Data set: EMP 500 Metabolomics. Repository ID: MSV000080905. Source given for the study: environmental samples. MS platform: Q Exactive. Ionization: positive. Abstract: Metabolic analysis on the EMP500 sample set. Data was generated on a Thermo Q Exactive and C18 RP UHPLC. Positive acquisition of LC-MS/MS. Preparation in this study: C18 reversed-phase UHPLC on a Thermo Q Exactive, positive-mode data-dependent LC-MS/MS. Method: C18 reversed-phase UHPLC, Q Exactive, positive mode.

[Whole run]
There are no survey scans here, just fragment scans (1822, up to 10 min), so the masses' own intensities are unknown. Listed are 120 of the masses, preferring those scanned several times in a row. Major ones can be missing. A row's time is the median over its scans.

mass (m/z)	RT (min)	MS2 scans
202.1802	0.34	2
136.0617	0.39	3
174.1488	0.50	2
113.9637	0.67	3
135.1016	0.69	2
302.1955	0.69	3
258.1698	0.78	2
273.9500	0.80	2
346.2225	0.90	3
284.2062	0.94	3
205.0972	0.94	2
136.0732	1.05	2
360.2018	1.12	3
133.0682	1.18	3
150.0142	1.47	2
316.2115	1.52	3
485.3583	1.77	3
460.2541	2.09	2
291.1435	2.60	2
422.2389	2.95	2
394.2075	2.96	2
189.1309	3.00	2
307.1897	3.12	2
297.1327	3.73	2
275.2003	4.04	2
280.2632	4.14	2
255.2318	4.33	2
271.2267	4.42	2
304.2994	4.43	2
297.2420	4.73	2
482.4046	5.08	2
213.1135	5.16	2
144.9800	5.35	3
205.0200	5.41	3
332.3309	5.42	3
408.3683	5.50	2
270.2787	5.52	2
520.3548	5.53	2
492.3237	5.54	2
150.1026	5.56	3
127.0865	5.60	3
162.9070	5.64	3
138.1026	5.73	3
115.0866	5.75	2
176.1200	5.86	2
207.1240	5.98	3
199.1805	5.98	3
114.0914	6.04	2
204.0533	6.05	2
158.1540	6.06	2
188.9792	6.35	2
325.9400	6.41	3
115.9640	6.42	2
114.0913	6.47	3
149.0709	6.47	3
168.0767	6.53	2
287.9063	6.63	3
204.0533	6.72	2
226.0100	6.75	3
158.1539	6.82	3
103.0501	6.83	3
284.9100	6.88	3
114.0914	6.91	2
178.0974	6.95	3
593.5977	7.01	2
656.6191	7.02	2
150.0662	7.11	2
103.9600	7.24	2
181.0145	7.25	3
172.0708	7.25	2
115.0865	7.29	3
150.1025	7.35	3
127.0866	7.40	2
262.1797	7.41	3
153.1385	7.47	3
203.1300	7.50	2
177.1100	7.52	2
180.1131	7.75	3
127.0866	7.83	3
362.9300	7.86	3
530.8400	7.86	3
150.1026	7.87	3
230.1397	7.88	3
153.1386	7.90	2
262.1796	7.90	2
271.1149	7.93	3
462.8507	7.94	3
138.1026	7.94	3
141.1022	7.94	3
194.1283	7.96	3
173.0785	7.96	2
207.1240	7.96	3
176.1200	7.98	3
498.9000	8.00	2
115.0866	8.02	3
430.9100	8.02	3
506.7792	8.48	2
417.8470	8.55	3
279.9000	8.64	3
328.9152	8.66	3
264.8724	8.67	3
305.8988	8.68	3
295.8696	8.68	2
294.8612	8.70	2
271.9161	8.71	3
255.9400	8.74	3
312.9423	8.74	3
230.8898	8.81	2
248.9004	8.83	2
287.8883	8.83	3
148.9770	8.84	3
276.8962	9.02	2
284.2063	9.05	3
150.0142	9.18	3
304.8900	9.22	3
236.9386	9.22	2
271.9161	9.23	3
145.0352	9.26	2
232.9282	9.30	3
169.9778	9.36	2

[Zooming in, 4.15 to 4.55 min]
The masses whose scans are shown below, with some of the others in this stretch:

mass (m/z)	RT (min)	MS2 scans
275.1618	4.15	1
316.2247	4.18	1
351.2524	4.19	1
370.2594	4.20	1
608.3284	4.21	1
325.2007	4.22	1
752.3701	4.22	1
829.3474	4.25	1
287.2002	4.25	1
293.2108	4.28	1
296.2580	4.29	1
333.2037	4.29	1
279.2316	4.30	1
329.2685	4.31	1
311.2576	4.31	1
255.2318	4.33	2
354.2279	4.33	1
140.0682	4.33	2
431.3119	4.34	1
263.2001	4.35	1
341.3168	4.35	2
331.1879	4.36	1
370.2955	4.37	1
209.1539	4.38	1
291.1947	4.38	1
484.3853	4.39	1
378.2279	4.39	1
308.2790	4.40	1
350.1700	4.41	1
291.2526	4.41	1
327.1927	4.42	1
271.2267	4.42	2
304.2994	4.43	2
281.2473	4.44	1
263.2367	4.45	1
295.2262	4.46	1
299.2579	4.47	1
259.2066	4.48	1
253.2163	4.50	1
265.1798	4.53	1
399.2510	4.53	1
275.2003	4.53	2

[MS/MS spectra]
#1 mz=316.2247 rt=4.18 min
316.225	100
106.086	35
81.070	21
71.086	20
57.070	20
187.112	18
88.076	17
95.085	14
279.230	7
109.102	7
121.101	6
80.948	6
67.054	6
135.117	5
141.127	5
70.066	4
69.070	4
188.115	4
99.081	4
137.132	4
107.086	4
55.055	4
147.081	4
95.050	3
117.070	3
Composition C18H31NNaO2+; not identified further. This ion alone may not settle the call. Estimated probability 0.93.
Peak assignments:
  316.225 precursor
  147.081 C10H11O+
  141.127 C9H17O+ (loss of C9H14NNaO)
  137.132 C10H17+ (loss of C8H14NNaO2)
  135.117 C10H15+ (loss of C8H16NNaO2)
  121.101 C9H13+ (loss of C9H18NNaO2)
  117.070 C9H9+
  109.102 C8H13+
  107.086 C8H11+
  106.086 C4H12NO2+
  99.081 C6H11O+
  95.085 C7H11+
  95.050 C6H7O+
  88.076 C4H10NO+
  81.070 C6H9+
  71.086 C5H11+
  70.066 C4H8N+
  69.070 C5H9+
  67.054 C5H7+
  57.070 C4H9+
  55.055 C4H7+

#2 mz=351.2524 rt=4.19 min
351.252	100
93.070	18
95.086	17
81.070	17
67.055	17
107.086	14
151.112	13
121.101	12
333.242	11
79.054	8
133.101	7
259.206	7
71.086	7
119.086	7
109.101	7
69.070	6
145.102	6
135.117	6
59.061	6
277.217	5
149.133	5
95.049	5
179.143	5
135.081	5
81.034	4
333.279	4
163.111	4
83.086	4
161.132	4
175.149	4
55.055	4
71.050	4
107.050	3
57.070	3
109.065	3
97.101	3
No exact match. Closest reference: FA 18:3;O ([M+H]+ 295.2268), shifted by +56.0262 (+C3H4O). Formula C21H34O4, [M+H]+. The formula is firmer than the structure.
Peak assignments:
  351.252 precursor
  333.242 C21H33O3+ (loss of H2O)
  277.217 C18H29O2+ (loss of C3H6O2)
  259.206 C18H27O+ (loss of C3H8O3)
  179.143 C12H19O+ (loss of C9H16O3)
  175.149 C13H19+ (loss of C8H16O4)
  163.111 C11H15O+ (loss of C10H20O3)
  161.132 C12H17+ (loss of C9H18O4)
  151.112 C10H15O+
  149.133 C11H17+
  135.117 C10H15+
  135.081 C9H11O+
  133.101 C10H13+
  121.101 C9H13+
  119.086 C9H11+
  109.101 C8H13+
  109.065 C7H9O+
  107.086 C8H11+
  97.101 C7H13+
  95.086 C7H11+
  95.049 C6H7O+
  93.070 C7H9+
  83.086 C6H11+
  81.070 C6H9+
  81.034 C5H5O+
  79.054 C6H7+
  71.086 C5H11+
  69.070 C5H9+
  67.055 C5H7+
  57.070 C4H9+
  55.055 C4H7+

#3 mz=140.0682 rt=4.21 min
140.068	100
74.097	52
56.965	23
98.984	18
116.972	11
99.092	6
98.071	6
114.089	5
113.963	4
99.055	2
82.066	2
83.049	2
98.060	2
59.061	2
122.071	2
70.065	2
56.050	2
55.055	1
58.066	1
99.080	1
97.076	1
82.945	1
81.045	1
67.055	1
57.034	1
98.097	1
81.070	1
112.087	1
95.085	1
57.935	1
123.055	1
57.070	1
Not annotated.

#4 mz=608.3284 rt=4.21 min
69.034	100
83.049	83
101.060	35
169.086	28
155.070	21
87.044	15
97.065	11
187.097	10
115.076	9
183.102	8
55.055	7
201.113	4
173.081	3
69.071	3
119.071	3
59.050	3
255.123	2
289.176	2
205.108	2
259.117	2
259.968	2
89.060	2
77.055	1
C28H50NO13+; most likely C28H46O13 as [M+NH4]+. No structure assigned. Estimated probability 0.98. Likely class: Carboxylic acids and derivatives.
Peak assignments:
  187.097 C9H15O4+
  183.102 C10H15O3+
  169.086 C9H13O3+
  155.070 C8H11O3+
  115.076 C6H11O2+
  101.060 C5H9O2+
  97.065 C6H9O+
  87.044 C4H7O2+
  83.049 C5H7O+
  69.034 C4H5O+
  55.055 C4H7+

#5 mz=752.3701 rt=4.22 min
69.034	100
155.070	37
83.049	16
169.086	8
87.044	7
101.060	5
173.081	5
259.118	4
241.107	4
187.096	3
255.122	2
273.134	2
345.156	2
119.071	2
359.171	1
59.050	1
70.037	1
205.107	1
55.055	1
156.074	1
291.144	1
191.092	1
C34H58NO17+; most likely C34H54O17 as [M+NH4]+. No structure assigned. Estimated probability 0.90. Likely class: Carboxylic acids and derivatives.
Ranked candidates for C34H54O17 [M+NH4]+:
  CCOC(=O)CC(C)OC(=O)CC(C)OC(=O)CC(C)OC(=O)CC(C)OC(=O)CC(C)OC(=O)CC(C)OC(=O)CC(C)OC(=O)CC(C)O (in silico), p=21%
  something else, p=79%
Peak assignments:
  259.118 C12H19O6+
  173.081 C8H13O4+
  169.086 C9H13O3+
  155.070 C8H11O3+
  101.060 C5H9O2+
  87.044 C4H7O2+
  83.049 C5H7O+
  69.034 C4H5O+

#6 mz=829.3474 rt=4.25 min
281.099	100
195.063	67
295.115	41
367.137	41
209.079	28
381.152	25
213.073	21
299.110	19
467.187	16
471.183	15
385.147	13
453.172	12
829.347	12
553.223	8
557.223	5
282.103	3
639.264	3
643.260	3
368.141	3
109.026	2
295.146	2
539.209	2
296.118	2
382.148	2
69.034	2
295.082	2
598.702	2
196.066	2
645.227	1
Best ion formula, uncertain: C37H58NaO19+. Estimated probability 0.59.
Peak assignments:
  829.347 precursor
  471.183 C20H32NaO11+
  467.187 C21H32NaO10+
  453.172 C20H30NaO10+
  385.147 C16H26NaO9+
  381.152 C17H26NaO8+
  367.137 C16H24NaO8+
  299.110 C12H20NaO7+
  295.115 C13H20NaO6+
  281.099 C12H18NaO6+
  213.073 C8H14NaO5+
  209.079 C9H14NaO4+
  195.063 C8H12NaO4+

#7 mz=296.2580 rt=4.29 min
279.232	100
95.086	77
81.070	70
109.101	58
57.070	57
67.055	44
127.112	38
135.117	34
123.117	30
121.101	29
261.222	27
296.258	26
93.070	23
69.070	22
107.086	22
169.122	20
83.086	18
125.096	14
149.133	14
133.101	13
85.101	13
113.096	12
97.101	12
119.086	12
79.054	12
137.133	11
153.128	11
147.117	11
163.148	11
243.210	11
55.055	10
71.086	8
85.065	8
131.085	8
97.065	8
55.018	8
Composition C18H34NO2+; not identified further. Estimated probability 0.99.
Peak assignments:
  296.258 precursor
  279.232 C18H31O2+ (loss of NH3)
  261.222 C18H29O+ (loss of H2O + NH3)
  243.210 C18H27+ (loss of 2 H2O + NH3)
  169.122 C10H17O2+ (loss of C8H17N)
  163.148 C12H19+ (loss of C6H15NO2)
  153.128 C10H17O+ (loss of C8H17NO)
  149.133 C11H17+ (loss of C7H17NO2)
  147.117 C11H15+
  137.133 C10H17+ (loss of C8H17NO2)
  135.117 C10H15+ (loss of C8H19NO2)
  133.101 C10H13+
  131.085 C10H11+
  127.112 C8H15O+ (loss of C10H19NO)
  125.096 C8H13O+ (loss of C10H21NO)
  123.117 C9H15+ (loss of C9H19NO2)
  121.101 C9H13+ (loss of C9H21NO2)
  119.086 C9H11+
  113.096 C7H13O+ (loss of C11H21NO)
  109.101 C8H13+ (loss of C10H21NO2)
  107.086 C8H11+ (loss of C10H23NO2)
  97.101 C7H13+ (loss of C11H21NO2)
  97.065 C6H9O+ (loss of C12H25NO)
  95.086 C7H11+
  93.070 C7H9+
  85.101 C6H13+
  85.065 C5H9O+
  83.086 C6H11+
  81.070 C6H9+
  79.054 C6H7+
  71.086 C5H11+
  69.070 C5H9+
  67.055 C5H7+
  57.070 C4H9+
  55.055 C4H7+
  55.018 C3H3O+

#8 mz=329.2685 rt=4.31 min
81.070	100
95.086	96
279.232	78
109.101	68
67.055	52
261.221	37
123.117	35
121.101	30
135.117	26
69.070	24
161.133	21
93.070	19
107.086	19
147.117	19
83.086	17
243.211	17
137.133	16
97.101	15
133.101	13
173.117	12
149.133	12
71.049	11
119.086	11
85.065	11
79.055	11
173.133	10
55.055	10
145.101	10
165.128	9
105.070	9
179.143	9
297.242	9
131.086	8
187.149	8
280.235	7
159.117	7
C19H37O4+; most likely C19H36O4 as [M+H]+. No structure assigned. Estimated probability 0.87.
Peak assignments:
  297.242 C18H33O3+ (loss of CH4O)
  279.232 C18H31O2+
  261.221 C18H29O+
  243.211 C18H27+
  179.143 C12H19O+
  173.133 C13H17+
  173.117 C9H17O3+ (loss of C10H20O)
  165.128 C11H17O+
  161.133 C12H17+
  159.117 C12H15+
  149.133 C11H17+
  147.117 C11H15+
  145.101 C11H13+
  137.133 C10H17+ (loss of C9H20O4)
  135.117 C10H15+
  133.101 C10H13+
  131.086 C10H11+
  123.117 C9H15+
  121.101 C9H13+
  119.086 C9H11+
  109.101 C8H13+
  107.086 C8H11+
  105.070 C8H9+
  97.101 C7H13+
  95.086 C7H11+
  93.070 C7H9+
  85.065 C5H9O+
  83.086 C6H11+
  81.070 C6H9+
  79.055 C6H7+
  71.049 C4H7O+
  69.070 C5H9+
  67.055 C5H7+
  55.055 C4H7+

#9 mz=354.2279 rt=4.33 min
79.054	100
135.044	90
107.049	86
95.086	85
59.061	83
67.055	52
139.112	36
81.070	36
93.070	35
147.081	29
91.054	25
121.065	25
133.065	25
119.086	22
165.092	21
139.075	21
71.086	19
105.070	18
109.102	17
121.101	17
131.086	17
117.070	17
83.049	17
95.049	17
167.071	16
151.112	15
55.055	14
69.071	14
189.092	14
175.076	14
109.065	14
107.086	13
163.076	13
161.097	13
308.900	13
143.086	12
C19H32NO5+; most likely C19H28O5 as [M+NH4]+. No structure assigned. Estimated probability 0.96.
Peak assignments:
  189.092 C12H13O2+
  175.076 C11H11O2+
  167.071 C9H11O3+ (loss of C10H21NO2)
  165.092 C10H13O2+ (loss of C9H19NO3)
  163.076 C10H11O2+ (loss of C9H21NO3)
  161.097 C11H13O+ (loss of C8H19NO4)
  151.112 C10H15O+
  147.081 C10H11O+
  143.086 C11H11+
  139.112 C9H15O+
  139.075 C8H11O2+
  135.044 C8H7O2+
  133.065 C9H9O+
  131.086 C10H11+
  121.101 C9H13+
  121.065 C8H9O+
  119.086 C9H11+
  117.070 C9H9+
  109.102 C8H13+
  109.065 C7H9O+
  107.086 C8H11+
  107.049 C7H7O+
  105.070 C8H9+
  95.086 C7H11+
  95.049 C6H7O+
  93.070 C7H9+
  91.054 C7H7+
  83.049 C5H7O+
  81.070 C6H9+
  79.054 C6H7+
  71.086 C5H11+
  69.071 C5H9+
  67.055 C5H7+
  55.055 C4H7+

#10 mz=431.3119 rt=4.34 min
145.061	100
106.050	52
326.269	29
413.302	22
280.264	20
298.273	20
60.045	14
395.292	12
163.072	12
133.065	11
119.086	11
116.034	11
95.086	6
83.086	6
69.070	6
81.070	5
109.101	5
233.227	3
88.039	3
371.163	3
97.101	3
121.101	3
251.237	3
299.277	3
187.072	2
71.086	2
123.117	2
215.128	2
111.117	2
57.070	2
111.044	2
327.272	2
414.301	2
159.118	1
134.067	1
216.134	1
C22H43N2O6+; most likely C22H42N2O6 as [M+H]+. No structure assigned. Estimated probability 0.99. Likely class: Carboxylic acids and derivatives.
Peak assignments:
  413.302 C22H41N2O5+ (loss of H2O)
  395.292 C22H39N2O4+ (loss of 2 H2O)
  326.269 C19H36NO3+ (loss of C3H7NO3)
  298.273 C18H36NO2+ (loss of C4H7NO4)
  280.264 C18H34NO+ (loss of C4H9NO5)
  163.072 C5H11N2O4+
  145.061 C5H9N2O3+
  133.065 C9H9O+
  119.086 C9H11+
  116.034 C4H6NO3+
  109.101 C8H13+
  106.050 C3H8NO3+
  95.086 C7H11+
  83.086 C6H11+
  81.070 C6H9+
  69.070 C5H9+
  60.045 C2H6NO+

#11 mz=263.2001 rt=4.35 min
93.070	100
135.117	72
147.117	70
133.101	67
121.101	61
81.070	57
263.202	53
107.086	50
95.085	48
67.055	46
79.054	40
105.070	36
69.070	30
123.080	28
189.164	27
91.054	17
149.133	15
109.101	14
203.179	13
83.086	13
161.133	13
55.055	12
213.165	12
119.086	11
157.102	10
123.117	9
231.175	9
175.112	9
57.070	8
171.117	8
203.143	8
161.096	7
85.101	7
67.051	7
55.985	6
Composition C17H27O2+; not identified further. Estimated probability 1.00.
Peak assignments:
  263.202 precursor
  231.175 C16H23O+ (loss of CH4O)
  213.165 C16H21+
  203.179 C15H23+ (loss of C2H4O2)
  203.143 C14H19O+ (loss of C3H8O)
  189.164 C14H21+ (loss of C3H6O2)
  175.112 C12H15O+ (loss of C5H12O)
  161.133 C12H17+ (loss of C5H10O2)
  161.096 C11H13O+ (loss of C6H14O)
  149.133 C11H17+ (loss of C6H10O2)
  147.117 C11H15+ (loss of C6H12O2)
  135.117 C10H15+ (loss of C7H12O2)
  133.101 C10H13+ (loss of C7H14O2)
  123.117 C9H15+ (loss of C8H12O2)
  123.080 C8H11O+ (loss of C9H16O)
  121.101 C9H13+ (loss of C8H14O2)
  119.086 C9H11+ (loss of C8H16O2)
  109.101 C8H13+ (loss of C9H14O2)
  107.086 C8H11+ (loss of C9H16O2)
  105.070 C8H9+ (loss of C9H18O2)
  95.085 C7H11+ (loss of C10H16O2)
  93.070 C7H9+ (loss of C10H18O2)
  91.054 C7H7+ (loss of C10H20O2)
  85.101 C6H13+ (loss of C11H14O2)
  83.086 C6H11+ (loss of C11H16O2)
  81.070 C6H9+ (loss of C11H18O2)
  79.054 C6H7+ (loss of C11H20O2)
  69.070 C5H9+ (loss of C12H18O2)
  67.055 C5H7+ (loss of C12H20O2)
  57.070 C4H9+
  55.055 C4H7+

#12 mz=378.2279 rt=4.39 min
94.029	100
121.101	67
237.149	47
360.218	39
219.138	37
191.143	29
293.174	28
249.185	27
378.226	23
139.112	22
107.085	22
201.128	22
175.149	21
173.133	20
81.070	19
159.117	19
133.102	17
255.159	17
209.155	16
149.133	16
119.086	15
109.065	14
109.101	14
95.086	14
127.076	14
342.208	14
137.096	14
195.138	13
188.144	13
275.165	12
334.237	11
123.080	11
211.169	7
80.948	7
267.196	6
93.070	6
C21H32NO5+; most likely C21H31NO5 as [M+H]+. No structure assigned. Estimated probability 0.84.
Peak assignments:
  378.226 precursor
  360.218 C21H30NO4+ (loss of H2O)
  342.208 C21H28NO3+ (loss of 2 H2O)
  334.237 C20H32NO3+ (loss of CO2)
  293.174 C17H25O4+ (loss of C4H7NO)
  275.165 C17H23O3+ (loss of C4H9NO2)
  267.196 C16H27O3+ (loss of C5H5NO2)
  255.159 C14H23O4+ (loss of C7H9NO)
  249.185 C16H25O2+ (loss of C5H7NO3)
  237.149 C14H21O3+ (loss of C7H11NO2)
  219.138 C14H19O2+ (loss of C7H13NO3)
  211.169 C13H23O2+ (loss of C8H9NO3)
  209.155 C13H21O2+ (loss of C8H11NO3)
  201.128 C14H17O+ (loss of C7H15NO4)
  195.138 C12H19O2+ (loss of C9H13NO3)
  191.143 C13H19O+ (loss of C8H13NO4)
  188.144 C13H18N+ (loss of C8H14O5)
  175.149 C13H19+
  173.133 C13H17+
  159.117 C12H15+
  149.133 C11H17+
  139.112 C9H15O+
  137.096 C9H13O+
  133.102 C10H13+
  127.076 C7H11O2+
  123.080 C8H11O+
  121.101 C9H13+
  119.086 C9H11+
  109.101 C8H13+
  109.065 C7H9O+
  107.085 C8H11+
  95.086 C7H11+
  94.029 C5H4NO+
  93.070 C7H9+
  81.070 C6H9+

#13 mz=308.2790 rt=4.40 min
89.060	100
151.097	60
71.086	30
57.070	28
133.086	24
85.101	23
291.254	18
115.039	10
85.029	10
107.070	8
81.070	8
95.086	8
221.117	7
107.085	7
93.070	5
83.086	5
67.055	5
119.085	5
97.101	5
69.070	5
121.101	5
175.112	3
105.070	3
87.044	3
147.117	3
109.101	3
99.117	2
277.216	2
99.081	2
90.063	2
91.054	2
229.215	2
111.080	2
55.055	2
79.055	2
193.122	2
C16H38NO4+; most likely C16H34O4 as [M+NH4]+. No structure assigned. Estimated probability 0.94.
Ranked candidates for C16H34O4 [M+NH4]+:
  2-[2-(2-decoxyethoxy)ethoxy]ethanol, CCCCCCCCCCOCCOCCOCCO, p=49%
  2-[2-[2-(8-methylnonoxy)ethoxy]ethoxy]ethanol, CC(C)CCCCCCCOCCOCCOCCO, p=14%
  2-[2-[2-(3-methylnonoxy)ethoxy]ethoxy]ethanol, CCCCCCC(C)CCOCCOCCOCCO, p=6%
  2-[2-[2-(7-methylnonoxy)ethoxy]ethoxy]ethanol, CCC(C)CCCCCCOCCOCCOCCO, p=4%
  something else, p=27%
Peak assignments:
  291.254 C16H35O4+ (loss of NH3)
  151.097 C6H15O4+ (loss of C10H23N)
  121.101 C9H13+
  119.085 C9H11+
  107.085 C8H11+
  107.070 C4H11O3+
  97.101 C7H13+
  95.086 C7H11+
  93.070 C7H9+
  85.101 C6H13+
  85.029 C4H5O2+
  83.086 C6H11+
  81.070 C6H9+
  71.086 C5H11+
  69.070 C5H9+
  67.055 C5H7+
  57.070 C4H9+

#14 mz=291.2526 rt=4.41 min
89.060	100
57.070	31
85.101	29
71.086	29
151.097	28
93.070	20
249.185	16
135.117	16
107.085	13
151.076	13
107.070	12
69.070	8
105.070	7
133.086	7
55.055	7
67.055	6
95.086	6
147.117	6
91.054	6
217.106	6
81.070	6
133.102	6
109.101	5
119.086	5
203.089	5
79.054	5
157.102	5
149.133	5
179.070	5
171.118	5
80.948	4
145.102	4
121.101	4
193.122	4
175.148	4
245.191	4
Comes out with scan 13, and together they fit one molecule, C16H34O4, as [M+NH4]+ there and [M+H]+ here. Tentatively 2-[2-(2-decoxyethoxy)ethoxy]ethanol, CCCCCCCCCCOCCOCCOCCO or a related isomer (C16H34O4, [M+H]+). Estimated probability 0.64. Likely class: Organooxygen compounds.
Peak assignments:
  175.148 C13H19+
  151.097 C6H15O4+ (loss of C10H20)
  149.133 C11H17+
  147.117 C11H15+
  135.117 C10H15+
  133.102 C10H13+
  121.101 C9H13+
  119.086 C9H11+
  109.101 C8H13+
  107.085 C8H11+
  107.070 C4H11O3+ (loss of C12H24O)
  105.070 C8H9+
  95.086 C7H11+
  93.070 C7H9+
  91.054 C7H7+
  85.101 C6H13+
  81.070 C6H9+
  79.054 C6H7+
  71.086 C5H11+
  69.070 C5H9+
  67.055 C5H7+
  57.070 C4H9+
  55.055 C4H7+

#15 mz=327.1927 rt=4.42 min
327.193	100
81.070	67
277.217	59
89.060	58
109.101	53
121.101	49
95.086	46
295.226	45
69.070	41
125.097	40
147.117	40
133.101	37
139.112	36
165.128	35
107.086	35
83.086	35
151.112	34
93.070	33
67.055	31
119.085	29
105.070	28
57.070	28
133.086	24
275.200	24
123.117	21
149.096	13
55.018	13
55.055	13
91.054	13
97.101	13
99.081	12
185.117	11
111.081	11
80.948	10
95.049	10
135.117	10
Composition C19H28NaO3+; not identified further. This ion alone may not settle the call. Estimated probability 0.92.
Peak assignments:
  327.193 precursor
  185.117 C10H17O3+ (loss of C9H11Na)
  165.128 C11H17O+ (loss of C8H11NaO2)
  151.112 C10H15O+ (loss of C9H13NaO2)
  149.096 C10H13O+ (loss of C9H15NaO2)
  147.117 C11H15+ (loss of C8H13NaO3)
  139.112 C9H15O+ (loss of C10H13NaO2)
  135.117 C10H15+ (loss of C9H13NaO3)
  133.101 C10H13+ (loss of C9H15NaO3)
  125.097 C8H13O+
  123.117 C9H15+
  121.101 C9H13+
  119.085 C9H11+
  111.081 C7H11O+
  109.101 C8H13+
  107.086 C8H11+
  105.070 C8H9+
  99.081 C6H11O+
  97.101 C7H13+
  95.086 C7H11+
  95.049 C6H7O+
  93.070 C7H9+
  91.054 C7H7+
  83.086 C6H11+
  81.070 C6H9+
  69.070 C5H9+
  67.055 C5H7+
  57.070 C4H9+
  55.055 C4H7+
  55.018 C3H3O+

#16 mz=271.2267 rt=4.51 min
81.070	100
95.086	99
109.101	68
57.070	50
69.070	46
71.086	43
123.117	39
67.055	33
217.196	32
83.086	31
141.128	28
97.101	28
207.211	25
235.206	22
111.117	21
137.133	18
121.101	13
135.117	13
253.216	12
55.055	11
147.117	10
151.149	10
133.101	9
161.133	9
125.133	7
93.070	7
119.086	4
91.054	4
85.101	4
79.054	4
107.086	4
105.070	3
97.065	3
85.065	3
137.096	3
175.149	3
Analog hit: 8-hydroxy-8-(3-octyloxiran-2-yl)octanoic acid | CCCCCCCCC1OC1C(O)CCCCCCC(=O)O | [M+H]+ | delta -44.0262 | -C2H4O. That gives C16H30O3 ([M+H]+). The formula is firmer than the structure.
Peak assignments:
  235.206 C16H27O+ (loss of 2 H2O)
  217.196 C16H25+ (loss of 3 H2O)
  141.128 C9H17O+ (loss of C7H14O2)
  137.133 C10H17+ (loss of C6H14O3)
  135.117 C10H15+
  133.101 C10H13+
  123.117 C9H15+ (loss of C7H16O3)
  121.101 C9H13+
  111.117 C8H15+ (loss of C8H16O3)
  109.101 C8H13+ (loss of C8H18O3)
  107.086 C8H11+
  105.070 C8H9+
  97.101 C7H13+ (loss of C9H18O3)
  95.086 C7H11+ (loss of C9H20O3)
  93.070 C7H9+
  83.086 C6H11+ (loss of C10H20O3)
  81.070 C6H9+ (loss of C10H22O3)
  71.086 C5H11+
  69.070 C5H9+
  67.055 C5H7+
  57.070 C4H9+
  55.055 C4H7+

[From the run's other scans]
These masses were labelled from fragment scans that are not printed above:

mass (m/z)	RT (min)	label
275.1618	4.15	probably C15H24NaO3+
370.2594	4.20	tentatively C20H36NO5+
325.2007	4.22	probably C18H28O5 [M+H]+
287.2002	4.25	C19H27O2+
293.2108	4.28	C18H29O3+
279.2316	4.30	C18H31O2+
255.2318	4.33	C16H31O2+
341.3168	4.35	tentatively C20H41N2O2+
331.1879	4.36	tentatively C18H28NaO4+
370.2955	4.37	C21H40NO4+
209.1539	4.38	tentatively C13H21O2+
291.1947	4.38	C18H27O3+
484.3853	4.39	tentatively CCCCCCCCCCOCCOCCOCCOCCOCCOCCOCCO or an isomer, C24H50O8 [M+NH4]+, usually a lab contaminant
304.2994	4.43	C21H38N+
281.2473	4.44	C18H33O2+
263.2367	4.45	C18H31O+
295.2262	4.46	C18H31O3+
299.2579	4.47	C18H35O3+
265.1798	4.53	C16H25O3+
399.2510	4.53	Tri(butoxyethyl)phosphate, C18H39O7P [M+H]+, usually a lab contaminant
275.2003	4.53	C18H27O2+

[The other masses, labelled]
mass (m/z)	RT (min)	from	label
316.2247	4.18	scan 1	probably C18H31NNaO2+
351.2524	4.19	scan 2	probably C21H34O4 [M+H]+
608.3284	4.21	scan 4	probably C28H46O13 [M+NH4]+
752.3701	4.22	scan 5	probably C34H54O17 [M+NH4]+
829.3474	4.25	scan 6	tentatively C37H58NaO19+
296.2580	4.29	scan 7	C18H34NO2+
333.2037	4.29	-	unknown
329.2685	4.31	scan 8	probably C19H36O4 [M+H]+
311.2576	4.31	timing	probably [M+H-H2O]+ of the molecule that gives 329.2685 (C19H36O4)
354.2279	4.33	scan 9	probably C19H28O5 [M+NH4]+
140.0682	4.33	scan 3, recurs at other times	unknown (perhaps background, or a peak's tail)
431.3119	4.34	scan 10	probably C22H42N2O6 [M+H]+
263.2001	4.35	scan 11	C17H27O2+
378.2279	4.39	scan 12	probably C21H31NO5 [M+H]+
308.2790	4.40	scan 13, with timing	probably [M+NH4]+ of the molecule that gives 291.2526 (tentatively 2-[2-(2-decoxyethoxy)ethoxy]ethanol or an isomer), usually a lab contaminant
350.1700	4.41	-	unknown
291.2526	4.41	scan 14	tentatively 2-[2-(2-decoxyethoxy)ethoxy]ethanol or an isomer, C16H34O4 [M+H]+, usually a lab contaminant
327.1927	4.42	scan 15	probably C19H28NaO3+
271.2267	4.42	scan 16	probably C16H30O3 [M+H]+
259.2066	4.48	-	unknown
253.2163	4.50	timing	probably [M+H-H2O]+ of the molecule that gives 271.2267 (C16H30O3)

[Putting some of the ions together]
- At 4.31 min, 2 masses probably come from one molecule, C19H36O4: 329.2685 [M+H]+ and 311.2576 [M+H-H2O]+.
- At 4.41 min, 2 masses probably come from one molecule, tentatively 2-[2-(2-decoxyethoxy)ethoxy]ethanol or an isomer (C16H34O4), usually a lab contaminant: 291.2526 [M+H]+ and 308.2790 [M+NH4]+.
- At 4.42 min, 2 masses probably come from one molecule, C16H30O3: 271.2267 [M+H]+ and 253.2163 [M+H-H2O]+.